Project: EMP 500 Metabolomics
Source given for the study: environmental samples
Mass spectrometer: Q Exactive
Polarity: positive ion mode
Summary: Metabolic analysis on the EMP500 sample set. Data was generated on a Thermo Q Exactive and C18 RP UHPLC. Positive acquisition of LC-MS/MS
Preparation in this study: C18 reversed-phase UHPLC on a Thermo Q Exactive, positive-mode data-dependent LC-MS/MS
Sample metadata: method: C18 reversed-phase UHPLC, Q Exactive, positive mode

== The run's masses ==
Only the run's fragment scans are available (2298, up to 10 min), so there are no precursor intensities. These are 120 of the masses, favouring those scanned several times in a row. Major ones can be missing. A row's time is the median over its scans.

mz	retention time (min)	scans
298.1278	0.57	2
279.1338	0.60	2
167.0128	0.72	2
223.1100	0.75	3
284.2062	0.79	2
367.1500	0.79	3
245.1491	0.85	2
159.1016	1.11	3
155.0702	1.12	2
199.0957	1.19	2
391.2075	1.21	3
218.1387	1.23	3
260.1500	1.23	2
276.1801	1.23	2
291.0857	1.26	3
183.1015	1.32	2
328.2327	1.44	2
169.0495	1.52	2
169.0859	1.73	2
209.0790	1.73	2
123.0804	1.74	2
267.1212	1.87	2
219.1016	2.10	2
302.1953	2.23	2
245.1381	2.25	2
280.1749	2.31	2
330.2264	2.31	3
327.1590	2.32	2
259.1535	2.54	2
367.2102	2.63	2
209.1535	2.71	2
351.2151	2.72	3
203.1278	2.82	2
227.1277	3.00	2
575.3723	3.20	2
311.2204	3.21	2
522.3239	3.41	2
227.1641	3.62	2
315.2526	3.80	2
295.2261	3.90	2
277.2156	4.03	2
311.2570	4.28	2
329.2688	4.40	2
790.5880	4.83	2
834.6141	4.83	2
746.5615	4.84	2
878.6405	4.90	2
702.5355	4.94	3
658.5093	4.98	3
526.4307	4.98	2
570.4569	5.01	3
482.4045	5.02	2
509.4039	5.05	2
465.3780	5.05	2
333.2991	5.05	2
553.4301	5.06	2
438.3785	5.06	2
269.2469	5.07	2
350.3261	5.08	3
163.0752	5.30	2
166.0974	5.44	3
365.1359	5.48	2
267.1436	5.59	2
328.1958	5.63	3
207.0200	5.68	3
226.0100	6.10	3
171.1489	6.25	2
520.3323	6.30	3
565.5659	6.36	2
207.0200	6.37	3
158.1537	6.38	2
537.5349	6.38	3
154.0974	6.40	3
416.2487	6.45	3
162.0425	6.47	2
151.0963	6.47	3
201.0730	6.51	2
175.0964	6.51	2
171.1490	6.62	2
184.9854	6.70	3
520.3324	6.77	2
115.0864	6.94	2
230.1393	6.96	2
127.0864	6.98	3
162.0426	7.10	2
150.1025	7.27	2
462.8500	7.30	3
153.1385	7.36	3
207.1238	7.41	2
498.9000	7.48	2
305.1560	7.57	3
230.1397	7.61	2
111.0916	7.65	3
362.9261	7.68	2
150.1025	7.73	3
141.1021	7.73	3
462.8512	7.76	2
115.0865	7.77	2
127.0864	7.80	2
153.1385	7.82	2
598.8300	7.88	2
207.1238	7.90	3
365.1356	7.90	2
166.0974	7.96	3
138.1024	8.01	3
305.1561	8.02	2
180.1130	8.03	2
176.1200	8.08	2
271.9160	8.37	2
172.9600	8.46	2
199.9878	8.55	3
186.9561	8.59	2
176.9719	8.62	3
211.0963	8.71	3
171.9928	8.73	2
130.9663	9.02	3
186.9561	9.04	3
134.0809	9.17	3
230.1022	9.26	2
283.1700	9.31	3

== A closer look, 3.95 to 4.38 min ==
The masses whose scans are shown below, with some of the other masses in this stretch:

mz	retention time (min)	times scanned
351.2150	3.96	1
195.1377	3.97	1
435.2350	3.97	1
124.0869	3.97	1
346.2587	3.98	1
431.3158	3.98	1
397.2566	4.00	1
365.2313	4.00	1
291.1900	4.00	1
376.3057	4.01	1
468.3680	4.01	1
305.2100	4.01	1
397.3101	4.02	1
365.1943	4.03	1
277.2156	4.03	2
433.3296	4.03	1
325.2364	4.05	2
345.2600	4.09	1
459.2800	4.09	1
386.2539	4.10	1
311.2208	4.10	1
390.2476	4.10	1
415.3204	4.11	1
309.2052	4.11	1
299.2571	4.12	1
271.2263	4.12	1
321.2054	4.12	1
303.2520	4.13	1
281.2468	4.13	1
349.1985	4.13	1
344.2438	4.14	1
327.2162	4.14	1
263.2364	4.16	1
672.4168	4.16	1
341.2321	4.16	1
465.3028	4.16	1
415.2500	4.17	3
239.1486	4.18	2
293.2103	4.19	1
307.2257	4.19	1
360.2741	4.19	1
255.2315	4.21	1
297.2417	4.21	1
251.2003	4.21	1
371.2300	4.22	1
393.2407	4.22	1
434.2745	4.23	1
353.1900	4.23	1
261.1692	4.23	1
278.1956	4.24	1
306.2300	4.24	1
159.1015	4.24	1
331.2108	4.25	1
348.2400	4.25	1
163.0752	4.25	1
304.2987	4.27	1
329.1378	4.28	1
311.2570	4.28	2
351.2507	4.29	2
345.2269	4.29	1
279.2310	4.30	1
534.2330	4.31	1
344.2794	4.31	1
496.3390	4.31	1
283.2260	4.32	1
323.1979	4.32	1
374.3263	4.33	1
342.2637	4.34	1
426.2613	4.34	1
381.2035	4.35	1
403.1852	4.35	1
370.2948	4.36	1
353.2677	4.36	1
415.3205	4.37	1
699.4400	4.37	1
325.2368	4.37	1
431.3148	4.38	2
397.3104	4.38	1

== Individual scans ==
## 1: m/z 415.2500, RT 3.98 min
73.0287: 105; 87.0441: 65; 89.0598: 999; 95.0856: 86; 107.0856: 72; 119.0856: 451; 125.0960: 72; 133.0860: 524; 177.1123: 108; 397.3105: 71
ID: Candidate ion formulas, none certain: C22H39O5S+ 0.59. Top candidate: [M+H]+ of C22H38O5S. If C22H39O5S+: assigned product ions: 125.0960 C8H13O+, 119.0856 C9H11+, 107.0856 C8H11+, 95.0856 C7H11+, 87.0441 C4H7O2+, 73.0287 C3H5O2+.

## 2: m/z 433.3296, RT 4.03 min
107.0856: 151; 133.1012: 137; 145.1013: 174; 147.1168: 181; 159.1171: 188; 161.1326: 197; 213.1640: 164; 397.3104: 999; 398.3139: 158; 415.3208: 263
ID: Level 2: trihydroxycholestanoic acid | C27H46O5 | [M+H-H2O]+ | O=C(O)C(C)CCCC(C)C1CCC2C3C(O)CC4CC(O)CCC4(C)C3CC(O)C12C No standard was run, so an isomer is possible.
Peak formulas, by exact mass:
- m/z 107.0856 C8H11+
- m/z 133.1012 C10H13+
- m/z 145.1013 C11H13+
- m/z 147.1168 C11H15+
- m/z 159.1171 C12H15+
- m/z 161.1326 C12H17+
- m/z 213.1640 C16H21+
- m/z 397.3104 C27H41O2+ (loss of 2 H2O)
- m/z 415.3208 C27H43O3+ (loss of H2O)

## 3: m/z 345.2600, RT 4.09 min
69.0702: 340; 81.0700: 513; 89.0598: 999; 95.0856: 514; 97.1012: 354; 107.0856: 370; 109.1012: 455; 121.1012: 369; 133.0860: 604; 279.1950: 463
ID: By mass alone: 121.1012 C9H13+, 109.1012 C8H13+, 107.0856 C8H11+, 97.1012 C7H13+, 95.0856 C7H11+, 89.0598 C4H9O2+, 81.0700 C6H9+, 69.0702 C5H9+.

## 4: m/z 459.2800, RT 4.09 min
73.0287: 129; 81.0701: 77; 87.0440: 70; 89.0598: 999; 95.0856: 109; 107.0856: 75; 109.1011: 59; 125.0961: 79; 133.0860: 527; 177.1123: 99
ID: Tentatively decaethylene glycol, OCCOCCOCCOCCOCCOCCOCCOCCOCCOCCO (C20H42O11, [M+H]+). (p = 0.61).
Peak formulas, by exact mass:
- m/z 73.0287 C3H5O2+
- m/z 81.0701 C6H9+
- m/z 87.0440 C4H7O2+
- m/z 89.0598 C4H9O2+
- m/z 95.0856 C7H11+
- m/z 107.0856 C8H11+
- m/z 109.1011 C8H13+
- m/z 125.0961 C8H13O+
- m/z 133.0860 C6H13O3+
- m/z 177.1123 C8H17O4+
Candidates for C20H42O11 [M+H]+, with the chance of each:
- decaethylene glycol, OCCOCCOCCOCCOCCOCCOCCOCCOCCOCCO (0.61)
- something else (0.39)

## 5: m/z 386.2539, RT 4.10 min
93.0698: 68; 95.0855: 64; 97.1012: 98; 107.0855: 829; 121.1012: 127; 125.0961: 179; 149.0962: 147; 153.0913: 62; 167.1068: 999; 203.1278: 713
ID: Ion C20H36NO6+, likely [M+NH4]+ of C20H32O6; structure open. (p = 0.95).
Peak formulas, by exact mass:
- m/z 93.0698 C7H9+
- m/z 95.0855 C7H11+
- m/z 97.1012 C7H13+
- m/z 107.0855 C8H11+
- m/z 121.1012 C9H13+
- m/z 125.0961 C8H13O+
- m/z 149.0962 C10H13O+
- m/z 153.0913 C9H13O2+
- m/z 167.1068 C10H15O2+
- m/z 203.1278 C10H19O4+ (loss of C10H17NO2)

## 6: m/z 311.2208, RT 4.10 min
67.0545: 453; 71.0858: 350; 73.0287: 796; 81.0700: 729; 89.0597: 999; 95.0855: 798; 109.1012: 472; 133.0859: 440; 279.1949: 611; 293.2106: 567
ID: Composition C18H31O4+; not identified further. (p = 0.99).
Peak formulas, by exact mass:
- m/z 67.0545 C5H7+
- m/z 71.0858 C5H11+
- m/z 73.0287 C3H5O2+
- m/z 81.0700 C6H9+
- m/z 95.0855 C7H11+
- m/z 109.1012 C8H13+
- m/z 279.1949 C17H27O3+ (loss of CH4O)
- m/z 293.2106 C18H29O3+ (loss of H2O)

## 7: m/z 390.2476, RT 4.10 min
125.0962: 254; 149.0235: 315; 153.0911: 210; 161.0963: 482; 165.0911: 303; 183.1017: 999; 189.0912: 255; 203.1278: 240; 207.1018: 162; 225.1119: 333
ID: Ion C19H36NO7+, likely [M+NH4]+ of C19H32O7; structure open. (p = 0.96).
Peak formulas, by exact mass:
- m/z 125.0962 C8H13O+
- m/z 149.0235 C8H5O3+
- m/z 153.0911 C9H13O2+
- m/z 161.0963 C11H13O+
- m/z 165.0911 C10H13O2+
- m/z 183.1017 C10H15O3+
- m/z 189.0912 C12H13O2+
- m/z 203.1278 C10H19O4+ (loss of C9H17NO3)
- m/z 207.1018 C12H15O3+

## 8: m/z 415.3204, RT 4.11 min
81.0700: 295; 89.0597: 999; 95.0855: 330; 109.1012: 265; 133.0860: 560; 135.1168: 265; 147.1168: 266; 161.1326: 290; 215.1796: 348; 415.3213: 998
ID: Elutes with scan 2, and together they fit one molecule, C27H46O5, as [M+H-H2O]+ there and [M+H-2H2O]+ here. The ion is then C27H43O3+.
Peak formulas, by exact mass:
- m/z 81.0700 C6H9+
- m/z 95.0855 C7H11+
- m/z 109.1012 C8H13+
- m/z 135.1168 C10H15+
- m/z 147.1168 C11H15+
- m/z 161.1326 C12H17+
- m/z 215.1796 C16H23+
- m/z 415.3213 C27H43O3+ precursor

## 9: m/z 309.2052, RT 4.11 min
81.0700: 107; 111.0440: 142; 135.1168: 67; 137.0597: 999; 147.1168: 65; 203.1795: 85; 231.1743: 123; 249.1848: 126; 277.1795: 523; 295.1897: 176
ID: Ion C18H29O4+, likely [M+H]+ of C18H28O4; structure open. (p = 0.80).
Peak formulas, by exact mass:
- m/z 81.0700 C6H9+
- m/z 111.0440 C6H7O2+ (loss of C12H22O2)
- m/z 135.1168 C10H15+ (loss of C8H14O4)
- m/z 137.0597 C8H9O2+ (loss of C10H20O2)
- m/z 147.1168 C11H15+ (loss of C7H14O4)
- m/z 203.1795 C15H23+ (loss of C3H6O4)
- m/z 231.1743 C16H23O+ (loss of C2H6O3)
- m/z 249.1848 C16H25O2+ (loss of C2H4O2)
- m/z 277.1795 C17H25O3+ (loss of CH4O)
- m/z 295.1897 C17H27O4+ (loss of CH2)

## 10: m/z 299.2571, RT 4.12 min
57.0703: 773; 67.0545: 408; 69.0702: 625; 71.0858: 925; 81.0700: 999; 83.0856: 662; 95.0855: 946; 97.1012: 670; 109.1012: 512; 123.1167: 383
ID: Composition C18H35O3+; not identified further. (p = 1.00).
Peak formulas, by exact mass:
- m/z 57.0703 C4H9+
- m/z 67.0545 C5H7+
- m/z 69.0702 C5H9+
- m/z 71.0858 C5H11+
- m/z 81.0700 C6H9+
- m/z 83.0856 C6H11+
- m/z 95.0855 C7H11+
- m/z 97.1012 C7H13+
- m/z 109.1012 C8H13+ (loss of C10H22O3)
- m/z 123.1167 C9H15+ (loss of C9H20O3)

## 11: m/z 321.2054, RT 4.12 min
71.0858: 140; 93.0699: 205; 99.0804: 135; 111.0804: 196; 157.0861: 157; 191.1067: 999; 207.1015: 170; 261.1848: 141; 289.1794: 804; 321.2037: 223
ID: Composition C19H29O4+; not identified further. (p = 0.99).
Peak formulas, by exact mass:
- m/z 71.0858 C5H11+
- m/z 93.0699 C7H9+
- m/z 99.0804 C6H11O+
- m/z 111.0804 C7H11O+
- m/z 157.0861 C8H13O3+ (loss of C11H16O)
- m/z 191.1067 C12H15O2+ (loss of C7H14O2)
- m/z 207.1015 C12H15O3+ (loss of C7H14O)
- m/z 261.1848 C17H25O2+ (loss of C2H4O2)
- m/z 289.1794 C18H25O3+ (loss of CH4O)
- m/z 321.2037 C19H29O4+ precursor

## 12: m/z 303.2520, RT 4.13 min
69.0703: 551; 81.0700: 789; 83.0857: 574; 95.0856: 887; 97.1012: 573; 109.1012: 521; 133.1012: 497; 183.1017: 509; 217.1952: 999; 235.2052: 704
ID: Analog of Nephrosteranic acid (CCCCCCCCCCCC1OC(=O)C(C)C1C(=O)O); mass difference +4.0313, +H4. So [M+H]+ of C17H34O4. Reads as four more hydrogens. The scaffold is a hypothesis.
Peak formulas, by exact mass:
- m/z 69.0703 C5H9+
- m/z 81.0700 C6H9+
- m/z 83.0857 C6H11+
- m/z 95.0856 C7H11+
- m/z 97.1012 C7H13+
- m/z 109.1012 C8H13+
- m/z 133.1012 C10H13+
- m/z 217.1952 C16H25+
- m/z 235.2052 C16H27O+

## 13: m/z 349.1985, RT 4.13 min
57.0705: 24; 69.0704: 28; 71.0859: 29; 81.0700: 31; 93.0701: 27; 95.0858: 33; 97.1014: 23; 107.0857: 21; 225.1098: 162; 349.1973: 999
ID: Tentative composition C18H30NaO5+. (p = 0.66).
Peak formulas, by exact mass:
- m/z 57.0705 C4H9+
- m/z 69.0704 C5H9+
- m/z 71.0859 C5H11+
- m/z 81.0700 C6H9+
- m/z 93.0701 C7H9+
- m/z 95.0858 C7H11+
- m/z 97.1014 C7H13+
- m/z 107.0857 C8H11+
- m/z 225.1098 C10H18NaO4+ (loss of C8H12O)
- m/z 349.1973 C18H30NaO5+ precursor

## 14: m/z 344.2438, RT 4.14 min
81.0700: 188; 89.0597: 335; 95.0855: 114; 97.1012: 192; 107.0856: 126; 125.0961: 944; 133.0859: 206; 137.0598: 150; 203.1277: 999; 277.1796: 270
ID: Tentative composition C18H34NO5+. This scan alone may not settle the call. (p = 0.68).
Peak formulas, by exact mass:
- m/z 81.0700 C6H9+
- m/z 95.0855 C7H11+
- m/z 97.1012 C7H13+
- m/z 107.0856 C8H11+
- m/z 125.0961 C8H13O+
- m/z 137.0598 C8H9O2+
- m/z 203.1277 C10H19O4+ (loss of C8H15NO)
- m/z 277.1796 C17H25O3+

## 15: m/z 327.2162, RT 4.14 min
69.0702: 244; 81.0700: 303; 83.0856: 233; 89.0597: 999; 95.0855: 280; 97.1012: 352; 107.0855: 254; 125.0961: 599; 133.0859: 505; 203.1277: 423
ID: Tentative composition C18H31O5+. (p = 0.59).
Peak formulas, by exact mass:
- m/z 69.0702 C5H9+
- m/z 81.0700 C6H9+
- m/z 83.0856 C6H11+
- m/z 95.0855 C7H11+
- m/z 97.1012 C7H13+
- m/z 107.0855 C8H11+
- m/z 125.0961 C8H13O+
- m/z 203.1277 C10H19O4+ (loss of C8H12O)

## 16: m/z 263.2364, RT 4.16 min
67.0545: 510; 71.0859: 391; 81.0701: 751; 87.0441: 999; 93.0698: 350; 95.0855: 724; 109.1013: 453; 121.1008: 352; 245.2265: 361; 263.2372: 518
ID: Composition C18H31O+; not identified further. (p = 1.00). Class: Fatty Acyls.
Peak formulas, by exact mass:
- m/z 67.0545 C5H7+ (loss of C13H24O)
- m/z 71.0859 C5H11+ (loss of C13H20O)
- m/z 81.0701 C6H9+ (loss of C12H22O)
- m/z 93.0698 C7H9+ (loss of C11H22O)
- m/z 95.0855 C7H11+ (loss of C11H20O)
- m/z 109.1013 C8H13+ (loss of C10H18O)
- m/z 121.1008 C9H13+ (loss of C9H18O)
- m/z 245.2265 C18H29+ (loss of H2O)
- m/z 263.2372 C18H31O+ precursor

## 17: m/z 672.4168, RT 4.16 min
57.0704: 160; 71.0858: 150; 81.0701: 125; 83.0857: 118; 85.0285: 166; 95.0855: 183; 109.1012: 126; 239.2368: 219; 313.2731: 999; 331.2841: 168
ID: Ion C31H62NO14+, likely [M+NH4]+ of C31H58O14; structure open. (p = 0.77).
Peak formulas, by exact mass:
- m/z 57.0704 C4H9+
- m/z 71.0858 C5H11+
- m/z 81.0701 C6H9+
- m/z 83.0857 C6H11+
- m/z 85.0285 C4H5O2+
- m/z 95.0855 C7H11+
- m/z 109.1012 C8H13+
- m/z 239.2368 C16H31O+
- m/z 313.2731 C19H37O3+
- m/z 331.2841 C19H39O4+

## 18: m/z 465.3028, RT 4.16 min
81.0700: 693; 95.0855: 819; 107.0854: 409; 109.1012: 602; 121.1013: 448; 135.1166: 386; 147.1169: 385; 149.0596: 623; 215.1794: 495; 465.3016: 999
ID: Ion C27H45O4S+, likely [M+H-2H2O]+ of C27H48O6S; structure open. (p = 0.86).
Peak formulas, by exact mass:
- m/z 81.0700 C6H9+
- m/z 95.0855 C7H11+
- m/z 107.0854 C8H11+
- m/z 109.1012 C8H13+
- m/z 121.1013 C9H13+
- m/z 135.1166 C10H15+
- m/z 147.1169 C11H15+
- m/z 149.0596 C9H9O2+
- m/z 215.1794 C16H23+
- m/z 465.3016 C27H45O4S+ precursor
Candidates, with the chance of each:
- CC(CCCC(C)C1CCC2C3C(O)CC4CC(O)CCC4(C)C3CCC12C)COS(=O)(=O)O as [M+H-2H2O]+ (in silico) (0.10)
- CC(C)=CCCC(C)C1CCC2C3CC=C4CC(OS(=O)(=O)O)CCC4(C)C3CCC12C as [M+H]+ (0.07)
- CC(C)C(CCC(C)C1CCC2C3C(O)CC4CC(O)CCC4(C)C3CCC12C)OS(=O)(=O)O as [M+H-2H2O]+ (0.05)
- something else (0.78)

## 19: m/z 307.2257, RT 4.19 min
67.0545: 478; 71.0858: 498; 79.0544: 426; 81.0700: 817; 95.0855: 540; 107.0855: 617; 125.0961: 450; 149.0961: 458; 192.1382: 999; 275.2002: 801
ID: Composition C19H31O3+; not identified further. (p = 1.00).
Peak formulas, by exact mass:
- m/z 67.0545 C5H7+
- m/z 71.0858 C5H11+
- m/z 79.0544 C6H7+
- m/z 81.0700 C6H9+
- m/z 95.0855 C7H11+
- m/z 107.0855 C8H11+
- m/z 125.0961 C8H13O+ (loss of C11H18O2)
- m/z 149.0961 C10H13O+ (loss of C9H18O2)
- m/z 275.2002 C18H27O2+ (loss of CH4O)

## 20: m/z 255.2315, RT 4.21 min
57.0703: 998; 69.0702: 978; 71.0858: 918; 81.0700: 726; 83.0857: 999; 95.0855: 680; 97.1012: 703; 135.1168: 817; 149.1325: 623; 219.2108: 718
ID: Composition C16H31O2+; not identified further. (p = 1.00).
Peak formulas, by exact mass:
- m/z 57.0703 C4H9+ (loss of C12H22O2)
- m/z 69.0702 C5H9+ (loss of C11H22O2)
- m/z 71.0858 C5H11+ (loss of C11H20O2)
- m/z 81.0700 C6H9+ (loss of C10H22O2)
- m/z 83.0857 C6H11+ (loss of C10H20O2)
- m/z 95.0855 C7H11+ (loss of C9H20O2)
- m/z 97.1012 C7H13+ (loss of C9H18O2)
- m/z 135.1168 C10H15+
- m/z 219.2108 C16H27+ (loss of 2 H2O)

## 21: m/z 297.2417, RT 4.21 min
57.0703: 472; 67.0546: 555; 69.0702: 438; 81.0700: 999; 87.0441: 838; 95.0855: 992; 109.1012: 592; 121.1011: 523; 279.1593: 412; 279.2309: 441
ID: Ion C18H33O3+, likely [M+H]+ of C18H32O3; structure open. (p = 0.83).
Peak formulas, by exact mass:
- m/z 57.0703 C4H9+
- m/z 67.0546 C5H7+
- m/z 69.0702 C5H9+
- m/z 81.0700 C6H9+
- m/z 87.0441 C4H7O2+
- m/z 95.0855 C7H11+
- m/z 109.1012 C8H13+ (loss of C10H20O3)
- m/z 121.1011 C9H13+ (loss of C9H20O3)
- m/z 279.2309 C18H31O2+ (loss of H2O)

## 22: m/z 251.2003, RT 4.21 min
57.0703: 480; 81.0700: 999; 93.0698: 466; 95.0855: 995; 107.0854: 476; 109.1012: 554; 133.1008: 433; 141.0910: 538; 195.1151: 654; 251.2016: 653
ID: Composition C16H27O2+; not identified further. (p = 1.00).
Peak formulas, by exact mass:
- m/z 57.0703 C4H9+ (loss of C12H18O2)
- m/z 81.0700 C6H9+ (loss of C10H18O2)
- m/z 93.0698 C7H9+ (loss of C9H18O2)
- m/z 95.0855 C7H11+ (loss of C9H16O2)
- m/z 107.0854 C8H11+ (loss of C8H16O2)
- m/z 109.1012 C8H13+ (loss of C8H14O2)
- m/z 133.1008 C10H13+ (loss of C6H14O2)
- m/z 141.0910 C8H13O2+ (loss of C8H14)
- m/z 251.2016 C16H27O2+ precursor

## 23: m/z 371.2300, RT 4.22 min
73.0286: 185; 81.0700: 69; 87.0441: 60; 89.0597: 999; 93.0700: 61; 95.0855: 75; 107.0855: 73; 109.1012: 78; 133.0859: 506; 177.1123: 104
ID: [M+H]+ of C16H34O9; probably Octaethylene glycol, OCCOCCOCCOCCOCCOCCOCCOCCO or a near isomer. (p = 0.73).
Peak formulas, by exact mass:
- m/z 73.0286 C3H5O2+
- m/z 81.0700 C6H9+
- m/z 87.0441 C4H7O2+
- m/z 89.0597 C4H9O2+
- m/z 93.0700 C7H9+
- m/z 95.0855 C7H11+
- m/z 107.0855 C8H11+
- m/z 109.1012 C8H13+
- m/z 133.0859 C6H13O3+
- m/z 177.1123 C8H17O4+ (loss of C8H18O5)
Candidates for C16H34O9 [M+H]+, with the chance of each:
- Octaethylene glycol, OCCOCCOCCOCCOCCOCCOCCOCCO (0.44)
- something else (0.56)

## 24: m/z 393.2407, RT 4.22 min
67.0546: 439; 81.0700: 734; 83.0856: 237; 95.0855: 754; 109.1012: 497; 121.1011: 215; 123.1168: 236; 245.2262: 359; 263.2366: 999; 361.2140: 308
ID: Precursor loses CH4O to 361.2140. By mass alone: 123.1168 C9H15+, 121.1011 C9H13+, 109.1012 C8H13+, 95.0855 C7H11+, 83.0856 C6H11+, 81.0700 C6H9+, 67.0546 C5H7+. Candidate ion formulas, none certain: C19H38O6P+ 0.31.

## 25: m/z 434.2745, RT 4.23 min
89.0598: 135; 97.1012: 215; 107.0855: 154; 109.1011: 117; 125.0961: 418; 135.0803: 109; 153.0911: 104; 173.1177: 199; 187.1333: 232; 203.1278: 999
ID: Tentative composition C21H40NO8+. (p = 0.63).
Peak formulas, by exact mass:
- m/z 89.0598 C4H9O2+
- m/z 97.1012 C7H13+
- m/z 107.0855 C8H11+
- m/z 109.1011 C8H13+
- m/z 125.0961 C8H13O+
- m/z 135.0803 C9H11O+
- m/z 153.0911 C9H13O2+
- m/z 173.1177 C9H17O3+
- m/z 187.1333 C10H19O3+
- m/z 203.1278 C10H19O4+

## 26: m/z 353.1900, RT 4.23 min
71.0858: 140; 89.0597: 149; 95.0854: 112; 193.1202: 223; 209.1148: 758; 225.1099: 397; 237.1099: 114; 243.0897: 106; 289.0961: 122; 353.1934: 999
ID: By mass alone: 95.0854 C7H11+, 89.0597 C4H9O2+, 71.0858 C5H11+.

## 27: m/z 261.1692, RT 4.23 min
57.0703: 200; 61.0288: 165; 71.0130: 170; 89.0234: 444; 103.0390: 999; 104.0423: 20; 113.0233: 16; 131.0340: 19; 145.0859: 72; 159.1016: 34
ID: Ion C13H25O5+, likely [M+H]+ of C13H24O5; structure open. (p = 0.83).
Peak formulas, by exact mass:
- m/z 57.0703 C4H9+
- m/z 61.0288 C2H5O2+
- m/z 71.0130 C3H3O2+ (loss of C10H22O3)
- m/z 89.0234 C3H5O3+ (loss of C10H20O2)
- m/z 103.0390 C4H7O3+ (loss of C9H18O2)
- m/z 145.0859 C7H13O3+ (loss of C6H12O2)

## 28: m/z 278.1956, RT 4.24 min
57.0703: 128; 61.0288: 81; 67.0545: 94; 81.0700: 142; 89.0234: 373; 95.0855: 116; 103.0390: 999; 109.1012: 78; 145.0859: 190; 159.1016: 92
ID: Comes out with scan 27, and the two masses fit one molecule, C13H24O5, as [M+H]+ there and [M+NH4]+ here. The ion is then C13H28NO5+.
Peak formulas, by exact mass:
- m/z 57.0703 C4H9+
- m/z 61.0288 C2H5O2+
- m/z 67.0545 C5H7+
- m/z 81.0700 C6H9+
- m/z 89.0234 C3H5O3+ (loss of C10H23NO2)
- m/z 95.0855 C7H11+
- m/z 103.0390 C4H7O3+ (loss of C9H21NO2)
- m/z 109.1012 C8H13+
- m/z 145.0859 C7H13O3+ (loss of C6H15NO2)
- m/z 159.1016 C8H15O3+ (loss of C5H13NO2)

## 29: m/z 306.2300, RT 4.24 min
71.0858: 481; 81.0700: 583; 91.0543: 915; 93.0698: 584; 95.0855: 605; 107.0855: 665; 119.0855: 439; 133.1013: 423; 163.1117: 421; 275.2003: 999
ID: By mass alone: 95.0855 C7H11+, 93.0698 C7H9+, 91.0543 C7H7+, 81.0700 C6H9+, 71.0858 C5H11+.

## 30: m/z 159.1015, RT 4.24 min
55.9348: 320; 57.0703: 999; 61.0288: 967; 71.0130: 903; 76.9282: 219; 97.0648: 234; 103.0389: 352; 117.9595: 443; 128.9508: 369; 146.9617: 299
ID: Composition C8H15O3+; not identified further. (p = 0.99).
Peak formulas, by exact mass:
- m/z 57.0703 C4H9+ (loss of C4H6O3)
- m/z 61.0288 C2H5O2+ (loss of C6H10O)
- m/z 71.0130 C3H3O2+ (loss of C5H12O)
- m/z 97.0648 C6H9O+ (loss of C2H6O2)
- m/z 103.0389 C4H7O3+ (loss of C4H8)
Candidates for C8H14O3 [M+H]+, with the chance of each:
- Isobutyl acetoacetate, CC(=O)CC(=O)OCC(C)C (0.25)
- Butyl acetoacetate, CCCCOC(=O)CC(C)=O (0.07)
- 2-butoxyethenyl acetate, CCCCOC=COC(C)=O (0.05)
- something else (0.63)

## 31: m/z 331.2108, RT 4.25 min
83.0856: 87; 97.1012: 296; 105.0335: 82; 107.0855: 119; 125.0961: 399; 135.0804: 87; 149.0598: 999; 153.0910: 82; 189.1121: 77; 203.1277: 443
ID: Tentative composition C13H27N6O4+. The call may need more than this one scan. (p = 0.53).
Peak formulas, by exact mass:
- m/z 83.0856 C6H11+
- m/z 97.1012 C7H13+
- m/z 105.0335 C7H5O+
- m/z 107.0855 C8H11+
- m/z 125.0961 C8H13O+
- m/z 135.0804 C9H11O+ (loss of C4H16N6O3)
- m/z 149.0598 C9H9O2+
- m/z 153.0910 C9H13O2+ (loss of C4H14N6O2)
- m/z 189.1121 C9H17O4+ (loss of C4H10N6)

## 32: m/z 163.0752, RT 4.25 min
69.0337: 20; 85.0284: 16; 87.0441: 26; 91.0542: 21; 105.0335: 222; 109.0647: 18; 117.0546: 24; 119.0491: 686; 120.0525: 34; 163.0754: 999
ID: Composition C10H11O2+; not identified further. (p = 1.00).
Peak formulas, by exact mass:
- m/z 105.0335 C7H5O+ (loss of C3H6O)
- m/z 119.0491 C8H7O+ (loss of C2H4O)
- m/z 163.0754 C10H11O2+ precursor

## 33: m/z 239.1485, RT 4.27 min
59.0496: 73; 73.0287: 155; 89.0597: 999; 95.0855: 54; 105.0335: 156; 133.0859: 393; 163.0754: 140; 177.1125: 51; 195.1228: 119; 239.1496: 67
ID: Tentatively pentaethylene glycol, OCCOCCOCCOCCOCCO (C10H22O6, [M+H]+). (p = 0.65).
Peak formulas, by exact mass:
- m/z 59.0496 C3H7O+ (loss of C7H16O5)
- m/z 73.0287 C3H5O2+
- m/z 89.0597 C4H9O2+ (loss of C6H14O4)
- m/z 95.0855 C7H11+
- m/z 105.0335 C7H5O+
- m/z 133.0859 C6H13O3+ (loss of C4H10O3)
- m/z 177.1125 C8H17O4+ (loss of C2H6O2)
- m/z 195.1228 C8H19O5+ (loss of C2H4O)
- m/z 239.1496 C10H23O6+ precursor
Candidates for C10H22O6 [M+H]+, with the chance of each:
- pentaethylene glycol, OCCOCCOCCOCCOCCO (0.65)
- something else (0.35)

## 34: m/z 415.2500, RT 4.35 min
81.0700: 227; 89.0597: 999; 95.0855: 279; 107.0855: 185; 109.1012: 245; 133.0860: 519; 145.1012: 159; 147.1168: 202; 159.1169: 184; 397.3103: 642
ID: By mass alone: 159.1169 C12H15+, 147.1168 C11H15+, 145.1012 C11H13+, 109.1012 C8H13+, 107.0855 C8H11+, 95.0855 C7H11+, 89.0597 C4H9O2+, 81.0700 C6H9+.

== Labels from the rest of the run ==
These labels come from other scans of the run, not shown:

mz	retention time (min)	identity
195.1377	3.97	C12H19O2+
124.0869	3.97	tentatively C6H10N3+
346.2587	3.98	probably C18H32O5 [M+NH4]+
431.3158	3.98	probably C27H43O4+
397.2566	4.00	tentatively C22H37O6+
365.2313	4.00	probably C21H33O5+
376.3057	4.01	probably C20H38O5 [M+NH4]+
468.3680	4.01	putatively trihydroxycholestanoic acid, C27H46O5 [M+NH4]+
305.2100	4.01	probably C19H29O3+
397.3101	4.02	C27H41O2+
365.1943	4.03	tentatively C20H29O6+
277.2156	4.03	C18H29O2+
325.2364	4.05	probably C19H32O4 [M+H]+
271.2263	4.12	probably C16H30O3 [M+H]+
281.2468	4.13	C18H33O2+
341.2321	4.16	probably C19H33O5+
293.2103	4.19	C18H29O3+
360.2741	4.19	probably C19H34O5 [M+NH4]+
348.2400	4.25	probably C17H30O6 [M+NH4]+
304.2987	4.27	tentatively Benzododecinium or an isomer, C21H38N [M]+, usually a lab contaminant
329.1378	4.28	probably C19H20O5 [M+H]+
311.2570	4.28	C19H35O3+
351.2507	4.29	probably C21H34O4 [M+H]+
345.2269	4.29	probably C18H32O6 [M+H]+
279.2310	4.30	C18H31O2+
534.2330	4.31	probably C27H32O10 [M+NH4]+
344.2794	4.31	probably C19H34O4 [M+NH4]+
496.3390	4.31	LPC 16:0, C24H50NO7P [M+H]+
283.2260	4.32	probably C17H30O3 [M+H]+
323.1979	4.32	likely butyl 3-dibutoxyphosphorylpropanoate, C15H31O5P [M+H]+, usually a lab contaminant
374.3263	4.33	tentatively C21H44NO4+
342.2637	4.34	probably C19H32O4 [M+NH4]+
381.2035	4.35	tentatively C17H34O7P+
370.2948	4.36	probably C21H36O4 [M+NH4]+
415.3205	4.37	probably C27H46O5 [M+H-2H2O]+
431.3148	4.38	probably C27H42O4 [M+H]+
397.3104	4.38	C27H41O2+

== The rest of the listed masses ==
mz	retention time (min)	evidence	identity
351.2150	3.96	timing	probably [M+Na]+ of the molecule that gives 346.2587 (C18H32O5)
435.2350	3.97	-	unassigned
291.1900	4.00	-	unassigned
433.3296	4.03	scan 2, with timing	probably [M+H-H2O]+ of the molecule that gives 468.3680 (putatively trihydroxycholestanoic acid)
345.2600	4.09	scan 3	unassigned
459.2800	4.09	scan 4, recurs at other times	tentatively decaethylene glycol, C20H42O11 [M+H]+, usually a lab contaminant (perhaps background, or a peak's tail)
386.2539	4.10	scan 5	probably C20H32O6 [M+NH4]+
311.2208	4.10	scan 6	C18H31O4+
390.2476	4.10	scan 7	probably C19H32O7 [M+NH4]+
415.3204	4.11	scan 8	C27H43O3+
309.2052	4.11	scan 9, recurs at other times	probably C18H28O4 [M+H]+ (perhaps background, or a peak's tail)
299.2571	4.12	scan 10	C18H35O3+
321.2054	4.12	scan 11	C19H29O4+
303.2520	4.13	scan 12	probably C17H34O4 [M+H]+
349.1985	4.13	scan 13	tentatively C18H30NaO5+
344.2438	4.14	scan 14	tentatively C18H34NO5+
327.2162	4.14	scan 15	tentatively C18H31O5+
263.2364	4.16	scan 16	C18H31O+
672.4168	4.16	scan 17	probably C31H58O14 [M+NH4]+
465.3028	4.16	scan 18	probably C27H48O6S [M+H-2H2O]+
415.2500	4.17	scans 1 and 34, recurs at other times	unassigned (perhaps background, or a peak's tail)
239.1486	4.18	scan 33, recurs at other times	tentatively pentaethylene glycol, C10H22O6 [M+H]+, usually a lab contaminant (perhaps background, or a peak's tail)
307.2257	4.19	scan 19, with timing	probably [M+H-2H2O]+ of the molecule that gives 360.2741 (C19H34O5)
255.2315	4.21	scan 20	C16H31O2+
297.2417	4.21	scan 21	probably C18H32O3 [M+H]+
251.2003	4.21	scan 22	C16H27O2+
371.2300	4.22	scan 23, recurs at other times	likely Octaethylene glycol or an isomer, C16H34O9 [M+H]+, usually a lab contaminant (perhaps background, or a peak's tail)
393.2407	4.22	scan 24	unassigned
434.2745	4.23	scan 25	tentatively C21H40NO8+
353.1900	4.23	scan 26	unassigned
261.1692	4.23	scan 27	probably C13H24O5 [M+H]+
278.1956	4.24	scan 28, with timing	probably [M+NH4]+ of the molecule that gives 261.1692 (C13H24O5)
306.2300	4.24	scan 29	unassigned
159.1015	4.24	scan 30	C8H15O3+
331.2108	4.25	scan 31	tentatively C13H27N6O4+
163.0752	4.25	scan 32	C10H11O2+
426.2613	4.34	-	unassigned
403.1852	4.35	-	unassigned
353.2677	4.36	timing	probably [M+H]+ of the molecule that gives 370.2948 (C21H36O4)
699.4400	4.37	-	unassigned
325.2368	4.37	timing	probably [M+H]+ of the molecule that gives 342.2637 (C19H32O4)

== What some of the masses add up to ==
- At 3.98 min, 2 masses probably come from one molecule, C18H32O5: 346.2587 [M+NH4]+ and 351.2150 [M+Na]+.
- At 4.01 min, 2 masses probably come from one molecule, putatively trihydroxycholestanoic acid (C27H46O5): 468.3680 [M+NH4]+ and 433.3296 [M+H-H2O]+.
- At 4.19 min, 2 masses probably come from one molecule, C19H34O5: 360.2741 [M+NH4]+ and 307.2257 [M+H-2H2O]+.
- At 4.23 min, 2 masses probably come from one molecule, C13H24O5: 261.1692 [M+H]+ and 278.1956 [M+NH4]+.
- At 4.34 min, 2 masses probably come from one molecule, C19H32O4: 342.2637 [M+NH4]+ and 325.2368 [M+H]+.
- At 4.36 min, 2 masses probably come from one molecule, C21H36O4: 370.2948 [M+NH4]+ and 353.2677 [M+H]+.